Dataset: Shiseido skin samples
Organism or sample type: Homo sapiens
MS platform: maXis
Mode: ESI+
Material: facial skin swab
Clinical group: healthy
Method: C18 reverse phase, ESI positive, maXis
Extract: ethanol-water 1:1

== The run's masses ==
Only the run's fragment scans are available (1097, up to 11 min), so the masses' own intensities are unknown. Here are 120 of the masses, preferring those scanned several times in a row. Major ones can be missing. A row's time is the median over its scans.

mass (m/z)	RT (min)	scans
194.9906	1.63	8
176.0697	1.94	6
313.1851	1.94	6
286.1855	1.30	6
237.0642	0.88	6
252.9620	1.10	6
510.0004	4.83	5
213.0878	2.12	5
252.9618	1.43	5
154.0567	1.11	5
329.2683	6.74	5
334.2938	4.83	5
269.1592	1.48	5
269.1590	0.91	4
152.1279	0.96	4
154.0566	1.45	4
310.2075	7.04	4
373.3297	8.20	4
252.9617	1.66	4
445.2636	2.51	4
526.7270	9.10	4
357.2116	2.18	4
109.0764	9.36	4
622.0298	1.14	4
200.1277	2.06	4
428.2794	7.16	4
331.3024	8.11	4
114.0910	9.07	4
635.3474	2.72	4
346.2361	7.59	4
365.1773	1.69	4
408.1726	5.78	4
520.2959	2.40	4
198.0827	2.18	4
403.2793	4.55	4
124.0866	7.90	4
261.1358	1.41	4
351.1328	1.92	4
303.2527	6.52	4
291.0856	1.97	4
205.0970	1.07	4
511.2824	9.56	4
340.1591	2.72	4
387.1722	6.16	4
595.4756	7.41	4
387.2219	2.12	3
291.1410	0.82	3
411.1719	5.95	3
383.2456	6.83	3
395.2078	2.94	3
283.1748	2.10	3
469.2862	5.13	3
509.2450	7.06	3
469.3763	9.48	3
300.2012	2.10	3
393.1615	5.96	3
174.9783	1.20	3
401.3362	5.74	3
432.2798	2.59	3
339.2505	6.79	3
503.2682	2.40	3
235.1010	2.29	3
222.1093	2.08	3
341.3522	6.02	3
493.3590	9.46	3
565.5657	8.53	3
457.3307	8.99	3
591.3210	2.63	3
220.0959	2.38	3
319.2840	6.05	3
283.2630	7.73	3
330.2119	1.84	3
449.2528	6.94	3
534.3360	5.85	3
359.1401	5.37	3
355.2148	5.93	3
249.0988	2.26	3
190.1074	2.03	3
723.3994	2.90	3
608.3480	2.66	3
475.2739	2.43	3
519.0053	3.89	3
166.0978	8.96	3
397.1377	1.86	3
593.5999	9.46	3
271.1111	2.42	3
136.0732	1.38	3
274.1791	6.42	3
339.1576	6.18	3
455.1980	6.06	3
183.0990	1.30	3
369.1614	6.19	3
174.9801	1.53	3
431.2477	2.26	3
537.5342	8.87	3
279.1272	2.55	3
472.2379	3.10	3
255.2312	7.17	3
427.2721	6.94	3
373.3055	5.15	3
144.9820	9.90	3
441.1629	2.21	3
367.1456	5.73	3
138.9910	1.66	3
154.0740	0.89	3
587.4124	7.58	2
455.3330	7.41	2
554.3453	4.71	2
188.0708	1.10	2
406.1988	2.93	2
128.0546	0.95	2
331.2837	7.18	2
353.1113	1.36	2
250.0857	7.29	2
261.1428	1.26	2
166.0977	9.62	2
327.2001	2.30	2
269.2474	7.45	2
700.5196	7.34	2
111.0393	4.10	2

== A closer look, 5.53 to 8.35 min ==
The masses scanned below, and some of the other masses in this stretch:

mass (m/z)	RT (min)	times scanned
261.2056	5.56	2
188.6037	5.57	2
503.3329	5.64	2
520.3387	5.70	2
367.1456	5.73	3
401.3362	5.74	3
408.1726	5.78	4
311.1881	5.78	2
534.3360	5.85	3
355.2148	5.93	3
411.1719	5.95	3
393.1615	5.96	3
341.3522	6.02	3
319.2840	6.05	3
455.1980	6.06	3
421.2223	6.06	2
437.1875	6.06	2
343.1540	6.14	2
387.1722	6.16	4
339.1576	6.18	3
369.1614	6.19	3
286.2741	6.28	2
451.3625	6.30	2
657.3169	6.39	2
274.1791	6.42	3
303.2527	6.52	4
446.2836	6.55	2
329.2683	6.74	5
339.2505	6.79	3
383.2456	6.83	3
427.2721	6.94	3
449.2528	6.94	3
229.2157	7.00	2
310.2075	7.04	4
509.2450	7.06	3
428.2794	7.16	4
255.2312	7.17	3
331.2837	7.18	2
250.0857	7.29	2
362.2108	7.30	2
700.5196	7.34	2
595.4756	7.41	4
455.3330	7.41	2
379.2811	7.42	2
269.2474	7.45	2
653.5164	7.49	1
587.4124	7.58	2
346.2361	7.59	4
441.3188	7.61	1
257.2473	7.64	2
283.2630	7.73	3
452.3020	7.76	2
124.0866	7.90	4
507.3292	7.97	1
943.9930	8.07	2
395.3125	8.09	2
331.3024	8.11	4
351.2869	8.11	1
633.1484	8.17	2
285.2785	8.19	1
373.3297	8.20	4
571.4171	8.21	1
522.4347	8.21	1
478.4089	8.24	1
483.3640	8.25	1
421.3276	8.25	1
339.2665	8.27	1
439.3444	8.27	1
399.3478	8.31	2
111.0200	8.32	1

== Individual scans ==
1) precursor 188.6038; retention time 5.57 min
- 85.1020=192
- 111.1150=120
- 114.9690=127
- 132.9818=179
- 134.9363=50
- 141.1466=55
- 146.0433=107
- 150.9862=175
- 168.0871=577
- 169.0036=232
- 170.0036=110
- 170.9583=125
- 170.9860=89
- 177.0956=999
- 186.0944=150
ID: No formula scored well. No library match.

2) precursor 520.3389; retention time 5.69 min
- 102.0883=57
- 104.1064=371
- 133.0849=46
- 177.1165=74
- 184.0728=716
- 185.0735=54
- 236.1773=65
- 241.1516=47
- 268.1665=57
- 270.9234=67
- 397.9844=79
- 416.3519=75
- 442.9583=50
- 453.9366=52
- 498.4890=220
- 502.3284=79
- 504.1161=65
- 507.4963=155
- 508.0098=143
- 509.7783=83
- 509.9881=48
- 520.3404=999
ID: Lipid: LPC 18:2 (C26H50NO7P, [M+H]+).
Peak assignments:
104.1064 = C5H14NO+
184.0728 = C5H15NO4P+
268.1665 = C11H27NO4P+
502.3284 = C26H49NO6P+ loss of H2O
520.3404 = C26H51NO7P+ (precursor)

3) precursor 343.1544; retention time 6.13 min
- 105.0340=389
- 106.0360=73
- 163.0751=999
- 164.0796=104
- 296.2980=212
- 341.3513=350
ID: [M+H]+ of C20H22O5: Di(propylene glycol) dibenzoate, CC(COCC(C)OC(=O)c1ccccc1)OC(=O)c1ccccc1, or an isomer much like it.
Structure candidates for C20H22O5 [M+H]+, most likely first:
0.44 Di(propylene glycol) dibenzoate, CC(COCC(C)OC(=O)c1ccccc1)OC(=O)c1ccccc1
0.17 2-(2-benzoyloxypropoxy)propyl benzoate, CC(COC(=O)c1ccccc1)OCC(C)OC(=O)c1ccccc1
0.10 2-(1-benzoyloxypropan-2-yloxy)propyl benzoate, CC(COC(=O)c1ccccc1)OC(C)COC(=O)c1ccccc1
0.07 3-(3-benzoyloxypropoxy)propyl benzoate, O=C(OCCCOCCCOC(=O)c1ccccc1)c1ccccc1
0.22 something else
Peak assignments:
105.0340 = C7H5O+
163.0751 = C10H11O2+

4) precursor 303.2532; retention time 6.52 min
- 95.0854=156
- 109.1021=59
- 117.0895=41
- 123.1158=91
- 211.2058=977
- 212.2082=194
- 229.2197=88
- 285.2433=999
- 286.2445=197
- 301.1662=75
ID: Level 3: C17H34O4 | [M+H]+ | MG 14:0 or isomer.
Peak assignments:
95.0854 = C7H11+
109.1021 = C8H13+
123.1158 = C9H15+
211.2058 = C14H27O+ loss of C3H8O3
285.2433 = C17H33O3+ loss of H2O

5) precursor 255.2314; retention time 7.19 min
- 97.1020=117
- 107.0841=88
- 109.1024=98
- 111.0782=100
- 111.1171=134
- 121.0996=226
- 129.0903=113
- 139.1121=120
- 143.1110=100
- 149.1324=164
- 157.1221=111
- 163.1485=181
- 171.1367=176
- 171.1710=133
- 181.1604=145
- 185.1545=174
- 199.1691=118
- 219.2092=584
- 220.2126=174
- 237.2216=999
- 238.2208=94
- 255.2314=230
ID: Composition C16H31O2+; not identified further.
Peak assignments:
97.1020 = C7H13+
107.0841 = C8H11+
109.1024 = C8H13+
111.1171 = C8H15+
121.0996 = C9H13+
129.0903 = C7H13O2+
139.1121 = C9H15O+
157.1221 = C9H17O2+ loss of C7H14
171.1367 = C10H19O2+ loss of C6H12
181.1604 = C12H21O+ loss of C4H10O
185.1545 = C11H21O2+ loss of C5H10
199.1691 = C12H23O2+ loss of C4H8
219.2092 = C16H27+ loss of 2 H2O
237.2216 = C16H29O+ loss of H2O
255.2314 = C16H31O2+ (precursor)

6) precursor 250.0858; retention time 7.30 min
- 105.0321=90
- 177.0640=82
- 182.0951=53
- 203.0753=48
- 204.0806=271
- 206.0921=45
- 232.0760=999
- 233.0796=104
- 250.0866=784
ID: Composition C16H12NO2+; not identified further. May be an in-source fragment.
Peak assignments:
105.0321 = C7H5O+
204.0806 = C15H10N+ loss of CH2O2
232.0760 = C16H10NO+ loss of H2O
250.0866 = C16H12NO2+ (precursor)

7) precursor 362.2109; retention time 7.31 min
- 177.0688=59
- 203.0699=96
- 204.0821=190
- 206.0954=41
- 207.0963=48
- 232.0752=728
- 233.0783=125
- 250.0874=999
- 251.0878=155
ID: [M+H]+ of C24H27NO2: Octocrylene, CCCCC(CC)COC(=O)C(C#N)=C(c1ccccc1)c1ccccc1.
Structure candidates for C24H27NO2 [M+H]+, most likely first:
0.92 Octocrylene, CCCCC(CC)COC(=O)C(C#N)=C(c1ccccc1)c1ccccc1
0.08 something else
Peak assignments:
177.0688 = C14H9+
204.0821 = C15H10N+
206.0954 = C15H12N+
232.0752 = C16H10NO+
250.0874 = C16H12NO2+

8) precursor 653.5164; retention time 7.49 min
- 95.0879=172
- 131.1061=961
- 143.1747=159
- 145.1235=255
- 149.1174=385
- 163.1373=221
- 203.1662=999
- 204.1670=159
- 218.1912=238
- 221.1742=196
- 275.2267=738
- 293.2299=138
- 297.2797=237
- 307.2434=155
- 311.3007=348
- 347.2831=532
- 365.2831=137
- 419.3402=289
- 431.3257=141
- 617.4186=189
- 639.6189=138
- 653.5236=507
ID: Ion formula probably C35H73O10+.
Peak assignments:
131.1061 = C7H15O2+
145.1235 = C8H17O2+
149.1174 = C7H17O3+
203.1662 = C11H23O3+
221.1742 = C11H25O4+
297.2797 = C19H37O2+
307.2434 = C23H31+
347.2831 = C19H39O5+
419.3402 = C23H47O6+
653.5236 = C35H73O10+ (precursor)

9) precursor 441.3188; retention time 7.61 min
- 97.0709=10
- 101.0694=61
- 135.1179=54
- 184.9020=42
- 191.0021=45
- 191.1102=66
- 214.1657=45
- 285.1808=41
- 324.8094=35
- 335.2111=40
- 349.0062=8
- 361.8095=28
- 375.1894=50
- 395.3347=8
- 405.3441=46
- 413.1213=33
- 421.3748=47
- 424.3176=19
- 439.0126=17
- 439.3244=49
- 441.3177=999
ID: Mass differences fit HCl to 405.3441. Small ions: 135.1179 C10H15+, 101.0694 C4H9N2O+. No formula scored well. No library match.

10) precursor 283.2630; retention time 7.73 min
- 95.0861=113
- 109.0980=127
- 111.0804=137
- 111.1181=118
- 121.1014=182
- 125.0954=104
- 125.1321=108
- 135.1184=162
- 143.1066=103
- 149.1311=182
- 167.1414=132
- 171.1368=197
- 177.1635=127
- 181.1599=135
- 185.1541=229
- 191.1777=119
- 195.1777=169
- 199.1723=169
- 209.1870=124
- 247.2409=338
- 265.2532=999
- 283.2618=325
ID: Composition C18H35O2+; not identified further.
Peak assignments:
95.0861 = C7H11+
111.0804 = C7H11O+
111.1181 = C8H15+
121.1014 = C9H13+
125.0954 = C8H13O+
125.1321 = C9H17+
135.1184 = C10H15+
143.1066 = C8H15O2+
149.1311 = C11H17+
167.1414 = C11H19O+
171.1368 = C10H19O2+
181.1599 = C12H21O+
185.1541 = C11H21O2+ loss of C7H14
247.2409 = C18H31+ loss of 2 H2O
265.2532 = C18H33O+ loss of H2O
283.2618 = C18H35O2+ (precursor)

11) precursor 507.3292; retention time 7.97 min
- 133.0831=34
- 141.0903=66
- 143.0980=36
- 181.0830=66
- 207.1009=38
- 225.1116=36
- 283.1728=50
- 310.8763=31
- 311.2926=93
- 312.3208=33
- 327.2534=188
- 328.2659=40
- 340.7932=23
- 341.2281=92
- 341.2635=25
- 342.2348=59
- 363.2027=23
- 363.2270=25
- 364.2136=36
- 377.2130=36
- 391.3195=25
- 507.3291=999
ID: Ion formula probably C27H48NaO7+. A better scan would help confirm this.
Peak assignments:
181.0830 = C8H14NaO3+
283.1728 = C12H27O7+
311.2926 = C20H39O2+
341.2281 = C17H34NaO5+
341.2635 = C18H38NaO4+
507.3291 = C27H48NaO7+ (precursor)

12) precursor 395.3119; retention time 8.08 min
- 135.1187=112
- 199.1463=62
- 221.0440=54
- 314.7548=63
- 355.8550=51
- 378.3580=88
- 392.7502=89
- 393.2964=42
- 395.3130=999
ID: Ion formula probably C24H43O4+. A better scan would help confirm this.

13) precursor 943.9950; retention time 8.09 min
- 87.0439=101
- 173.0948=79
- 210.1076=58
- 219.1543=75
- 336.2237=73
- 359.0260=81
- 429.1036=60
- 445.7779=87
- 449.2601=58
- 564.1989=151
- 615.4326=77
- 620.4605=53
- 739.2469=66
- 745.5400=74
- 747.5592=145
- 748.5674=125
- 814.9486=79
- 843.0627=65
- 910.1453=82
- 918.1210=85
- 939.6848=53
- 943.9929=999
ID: Mass differences fit C5H7NO3 to 814.9486. Small ions: 87.0439 C4H7O2+. No formula scored well. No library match.

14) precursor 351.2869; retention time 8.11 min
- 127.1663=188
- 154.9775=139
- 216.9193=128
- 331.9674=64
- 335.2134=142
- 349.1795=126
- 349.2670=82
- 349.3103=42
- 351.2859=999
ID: Ion formula probably C20H40NaO3+. This ion alone may not settle the call.

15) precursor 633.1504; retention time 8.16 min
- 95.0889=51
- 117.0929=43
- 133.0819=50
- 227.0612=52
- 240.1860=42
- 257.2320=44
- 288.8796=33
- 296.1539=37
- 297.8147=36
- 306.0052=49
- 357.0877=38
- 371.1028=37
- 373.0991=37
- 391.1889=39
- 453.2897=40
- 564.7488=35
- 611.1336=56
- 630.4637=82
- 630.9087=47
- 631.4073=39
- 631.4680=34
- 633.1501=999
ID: Ion formula probably C27H30NaO16+. A better scan would help confirm this.

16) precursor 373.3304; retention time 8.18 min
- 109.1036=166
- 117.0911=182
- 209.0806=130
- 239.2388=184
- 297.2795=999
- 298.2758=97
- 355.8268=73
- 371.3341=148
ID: C22H45O4+; most likely C22H44O4 as [M+H]+. No structure assigned. Class: Fatty Acyls.
Structure candidates for C22H44O4 [M+H]+, most likely first:
0.22 2-(2-hydroxypropoxy)propyl hexadecanoate, CCCCCCCCCCCCCCCC(=O)OCC(C)OCC(C)O
0.04 CCCCCCCCCCCCCCCC(=O)OCCCOCCCO (in silico)
0.74 something else
Peak assignments:
117.0911 = C6H13O2+
239.2388 = C16H31O+
297.2795 = C19H37O2+ loss of C3H8O2

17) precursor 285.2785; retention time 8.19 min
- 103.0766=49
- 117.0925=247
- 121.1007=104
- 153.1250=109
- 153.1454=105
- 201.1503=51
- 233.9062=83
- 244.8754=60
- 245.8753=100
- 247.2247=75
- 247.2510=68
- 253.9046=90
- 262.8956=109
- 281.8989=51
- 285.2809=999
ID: Ion formula probably C18H37O2+.

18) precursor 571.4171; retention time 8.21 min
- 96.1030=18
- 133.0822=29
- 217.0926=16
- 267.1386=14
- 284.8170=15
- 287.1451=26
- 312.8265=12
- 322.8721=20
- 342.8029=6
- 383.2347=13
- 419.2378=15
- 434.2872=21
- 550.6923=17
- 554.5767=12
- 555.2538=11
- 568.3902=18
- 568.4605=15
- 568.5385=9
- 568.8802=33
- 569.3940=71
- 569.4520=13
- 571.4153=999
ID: Composition C30H60NaO8+; not identified further. This ion alone may not settle the call.

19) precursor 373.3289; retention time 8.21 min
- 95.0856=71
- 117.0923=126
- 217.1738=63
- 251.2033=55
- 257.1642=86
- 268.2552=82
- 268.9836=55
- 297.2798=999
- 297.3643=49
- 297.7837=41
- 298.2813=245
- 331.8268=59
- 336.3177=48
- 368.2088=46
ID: Ion formula probably C22H45O4+. A better scan would help confirm this.
Peak assignments:
95.0856 = C7H11+
117.0923 = C6H13O2+
297.2798 = C19H37O2+ loss of C3H8O2

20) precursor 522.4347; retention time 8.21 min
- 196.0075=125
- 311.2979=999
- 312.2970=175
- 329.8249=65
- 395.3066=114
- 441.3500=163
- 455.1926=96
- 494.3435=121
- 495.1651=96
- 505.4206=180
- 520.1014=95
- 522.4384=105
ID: Ion formula probably C28H60NO7+. A better scan would help confirm this.

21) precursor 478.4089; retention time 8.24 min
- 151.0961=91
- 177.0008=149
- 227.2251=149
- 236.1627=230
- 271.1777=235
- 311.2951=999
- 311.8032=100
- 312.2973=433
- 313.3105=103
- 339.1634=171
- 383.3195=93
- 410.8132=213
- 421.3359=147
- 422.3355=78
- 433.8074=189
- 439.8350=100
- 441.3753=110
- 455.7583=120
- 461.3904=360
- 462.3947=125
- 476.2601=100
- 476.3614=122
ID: Composition C26H56NO6+; not identified further. A better scan would help confirm this. Some main peaks are unassigned, so the spectrum may be mixed.

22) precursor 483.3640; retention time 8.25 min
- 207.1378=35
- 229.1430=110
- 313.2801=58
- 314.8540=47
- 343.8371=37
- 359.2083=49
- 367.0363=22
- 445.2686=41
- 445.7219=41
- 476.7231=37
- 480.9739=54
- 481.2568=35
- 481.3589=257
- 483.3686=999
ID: Composition C26H52NaO6+; not identified further. This ion alone may not settle the call.

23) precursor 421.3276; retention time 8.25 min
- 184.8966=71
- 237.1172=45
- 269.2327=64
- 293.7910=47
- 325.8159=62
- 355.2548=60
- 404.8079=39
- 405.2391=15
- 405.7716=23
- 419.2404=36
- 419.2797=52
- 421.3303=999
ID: Ion formula probably C24H46NaO4+. This ion alone may not settle the call.

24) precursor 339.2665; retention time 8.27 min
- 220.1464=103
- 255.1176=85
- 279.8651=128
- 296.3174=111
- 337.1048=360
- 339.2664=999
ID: Ion formula probably C22H36NaO+. This ion alone may not settle the call.

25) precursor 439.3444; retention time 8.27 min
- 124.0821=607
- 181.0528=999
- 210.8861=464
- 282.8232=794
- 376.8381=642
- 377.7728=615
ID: Ion formula probably C24H48NaO5+. This ion alone may not settle the call.

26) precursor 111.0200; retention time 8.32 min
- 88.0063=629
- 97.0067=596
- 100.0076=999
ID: Ion formula probably C2H8O3P+. A better scan would help confirm this.

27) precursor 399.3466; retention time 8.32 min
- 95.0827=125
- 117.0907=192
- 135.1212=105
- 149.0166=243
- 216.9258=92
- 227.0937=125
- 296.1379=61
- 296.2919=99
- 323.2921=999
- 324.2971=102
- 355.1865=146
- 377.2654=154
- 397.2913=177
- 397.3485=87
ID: Ion formula probably C24H47O4+.
Structure candidates for C24H46O4 [M+H]+, most likely first:
0.05 1-(2-hydroxypropoxy)propan-2-yl (Z)-octadec-9-enoate, CCCCCCCCC=CCCCCCCCC(=O)OC(C)COCC(C)O
0.05 2-(2-methoxyethoxy)ethyl 8-(2-octylcyclopropyl)octanoate, CCCCCCCCC1CC1CCCCCCCC(=O)OCCOCCOC
0.90 something else
Peak assignments:
117.0907 = C6H13O2+
323.2921 = C21H39O2+ loss of C3H8O2

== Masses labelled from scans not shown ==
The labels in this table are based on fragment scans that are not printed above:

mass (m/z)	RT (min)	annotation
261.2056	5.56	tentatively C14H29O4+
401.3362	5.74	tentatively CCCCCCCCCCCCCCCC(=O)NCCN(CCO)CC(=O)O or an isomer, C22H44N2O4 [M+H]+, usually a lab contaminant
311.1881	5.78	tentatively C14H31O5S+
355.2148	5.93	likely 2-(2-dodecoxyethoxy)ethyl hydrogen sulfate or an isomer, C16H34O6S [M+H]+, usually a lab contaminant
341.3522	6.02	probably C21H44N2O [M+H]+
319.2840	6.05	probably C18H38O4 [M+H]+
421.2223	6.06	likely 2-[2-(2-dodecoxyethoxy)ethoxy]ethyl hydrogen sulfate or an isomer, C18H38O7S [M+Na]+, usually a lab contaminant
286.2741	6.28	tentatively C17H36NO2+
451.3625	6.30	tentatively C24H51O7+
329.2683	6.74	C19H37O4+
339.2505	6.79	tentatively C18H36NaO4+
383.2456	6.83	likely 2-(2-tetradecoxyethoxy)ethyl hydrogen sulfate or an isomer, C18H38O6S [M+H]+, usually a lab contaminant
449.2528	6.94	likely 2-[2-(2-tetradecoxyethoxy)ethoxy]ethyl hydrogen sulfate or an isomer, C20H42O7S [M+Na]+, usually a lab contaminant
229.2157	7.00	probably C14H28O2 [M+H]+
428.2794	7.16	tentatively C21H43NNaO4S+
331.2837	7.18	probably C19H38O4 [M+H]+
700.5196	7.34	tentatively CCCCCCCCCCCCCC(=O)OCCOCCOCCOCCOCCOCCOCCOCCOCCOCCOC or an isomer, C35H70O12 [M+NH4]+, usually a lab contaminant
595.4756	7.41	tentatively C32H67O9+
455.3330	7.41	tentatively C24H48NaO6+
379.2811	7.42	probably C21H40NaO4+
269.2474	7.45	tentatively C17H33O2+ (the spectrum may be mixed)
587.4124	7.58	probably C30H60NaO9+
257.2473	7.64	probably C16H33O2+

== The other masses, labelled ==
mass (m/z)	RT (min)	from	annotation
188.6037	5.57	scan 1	no label
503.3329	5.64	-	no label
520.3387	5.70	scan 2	LPC 18:2, C26H50NO7P [M+H]+
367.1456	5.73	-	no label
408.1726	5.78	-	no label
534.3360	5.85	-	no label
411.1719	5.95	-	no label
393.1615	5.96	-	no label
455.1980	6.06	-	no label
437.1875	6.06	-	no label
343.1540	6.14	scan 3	Di(propylene glycol) dibenzoate or an isomer, C20H22O5 [M+H]+, usually a lab contaminant
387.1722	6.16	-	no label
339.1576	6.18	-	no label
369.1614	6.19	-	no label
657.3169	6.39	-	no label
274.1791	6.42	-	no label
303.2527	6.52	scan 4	tentatively MG 14:0 or an isomer, C17H34O4 [M+H]+
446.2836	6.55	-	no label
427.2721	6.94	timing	probably [M+H]+ of the molecule that gives 449.2528 (C20H42O7S), usually a lab contaminant
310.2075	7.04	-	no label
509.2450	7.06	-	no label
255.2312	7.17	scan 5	C16H31O2+
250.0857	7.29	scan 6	C16H12NO2+
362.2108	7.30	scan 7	Octocrylene, C24H27NO2 [M+H]+, usually a lab contaminant
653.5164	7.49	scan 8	tentatively C35H73O10+
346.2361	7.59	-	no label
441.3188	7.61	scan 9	no label
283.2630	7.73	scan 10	C18H35O2+
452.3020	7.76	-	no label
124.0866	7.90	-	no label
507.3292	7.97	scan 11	tentatively C27H48NaO7+
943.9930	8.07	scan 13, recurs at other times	no label (perhaps background, or a peak's tail)
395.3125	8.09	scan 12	tentatively C24H43O4+
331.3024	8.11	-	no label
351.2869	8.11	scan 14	tentatively C20H40NaO3+
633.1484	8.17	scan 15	tentatively C27H30NaO16+
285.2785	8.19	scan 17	tentatively C18H37O2+
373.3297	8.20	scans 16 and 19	probably C22H44O4 [M+H]+
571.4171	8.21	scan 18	probably C30H60NaO8+
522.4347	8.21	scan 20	tentatively C28H60NO7+
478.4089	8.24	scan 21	probably C26H56NO6+ (the spectrum may be mixed)
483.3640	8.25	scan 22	probably C26H52NaO6+
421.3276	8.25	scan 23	tentatively C24H46NaO4+
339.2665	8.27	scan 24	tentatively C22H36NaO+
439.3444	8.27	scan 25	tentatively C24H48NaO5+
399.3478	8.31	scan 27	tentatively C24H47O4+
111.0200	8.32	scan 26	tentatively C2H8O3P+

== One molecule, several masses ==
- At 6.94 min, 2 masses probably come from one molecule, likely 2-[2-(2-tetradecoxyethoxy)ethoxy]ethyl hydrogen sulfate or an isomer (C20H42O7S), usually a lab contaminant: 449.2528 [M+Na]+ and 427.2721 [M+H]+.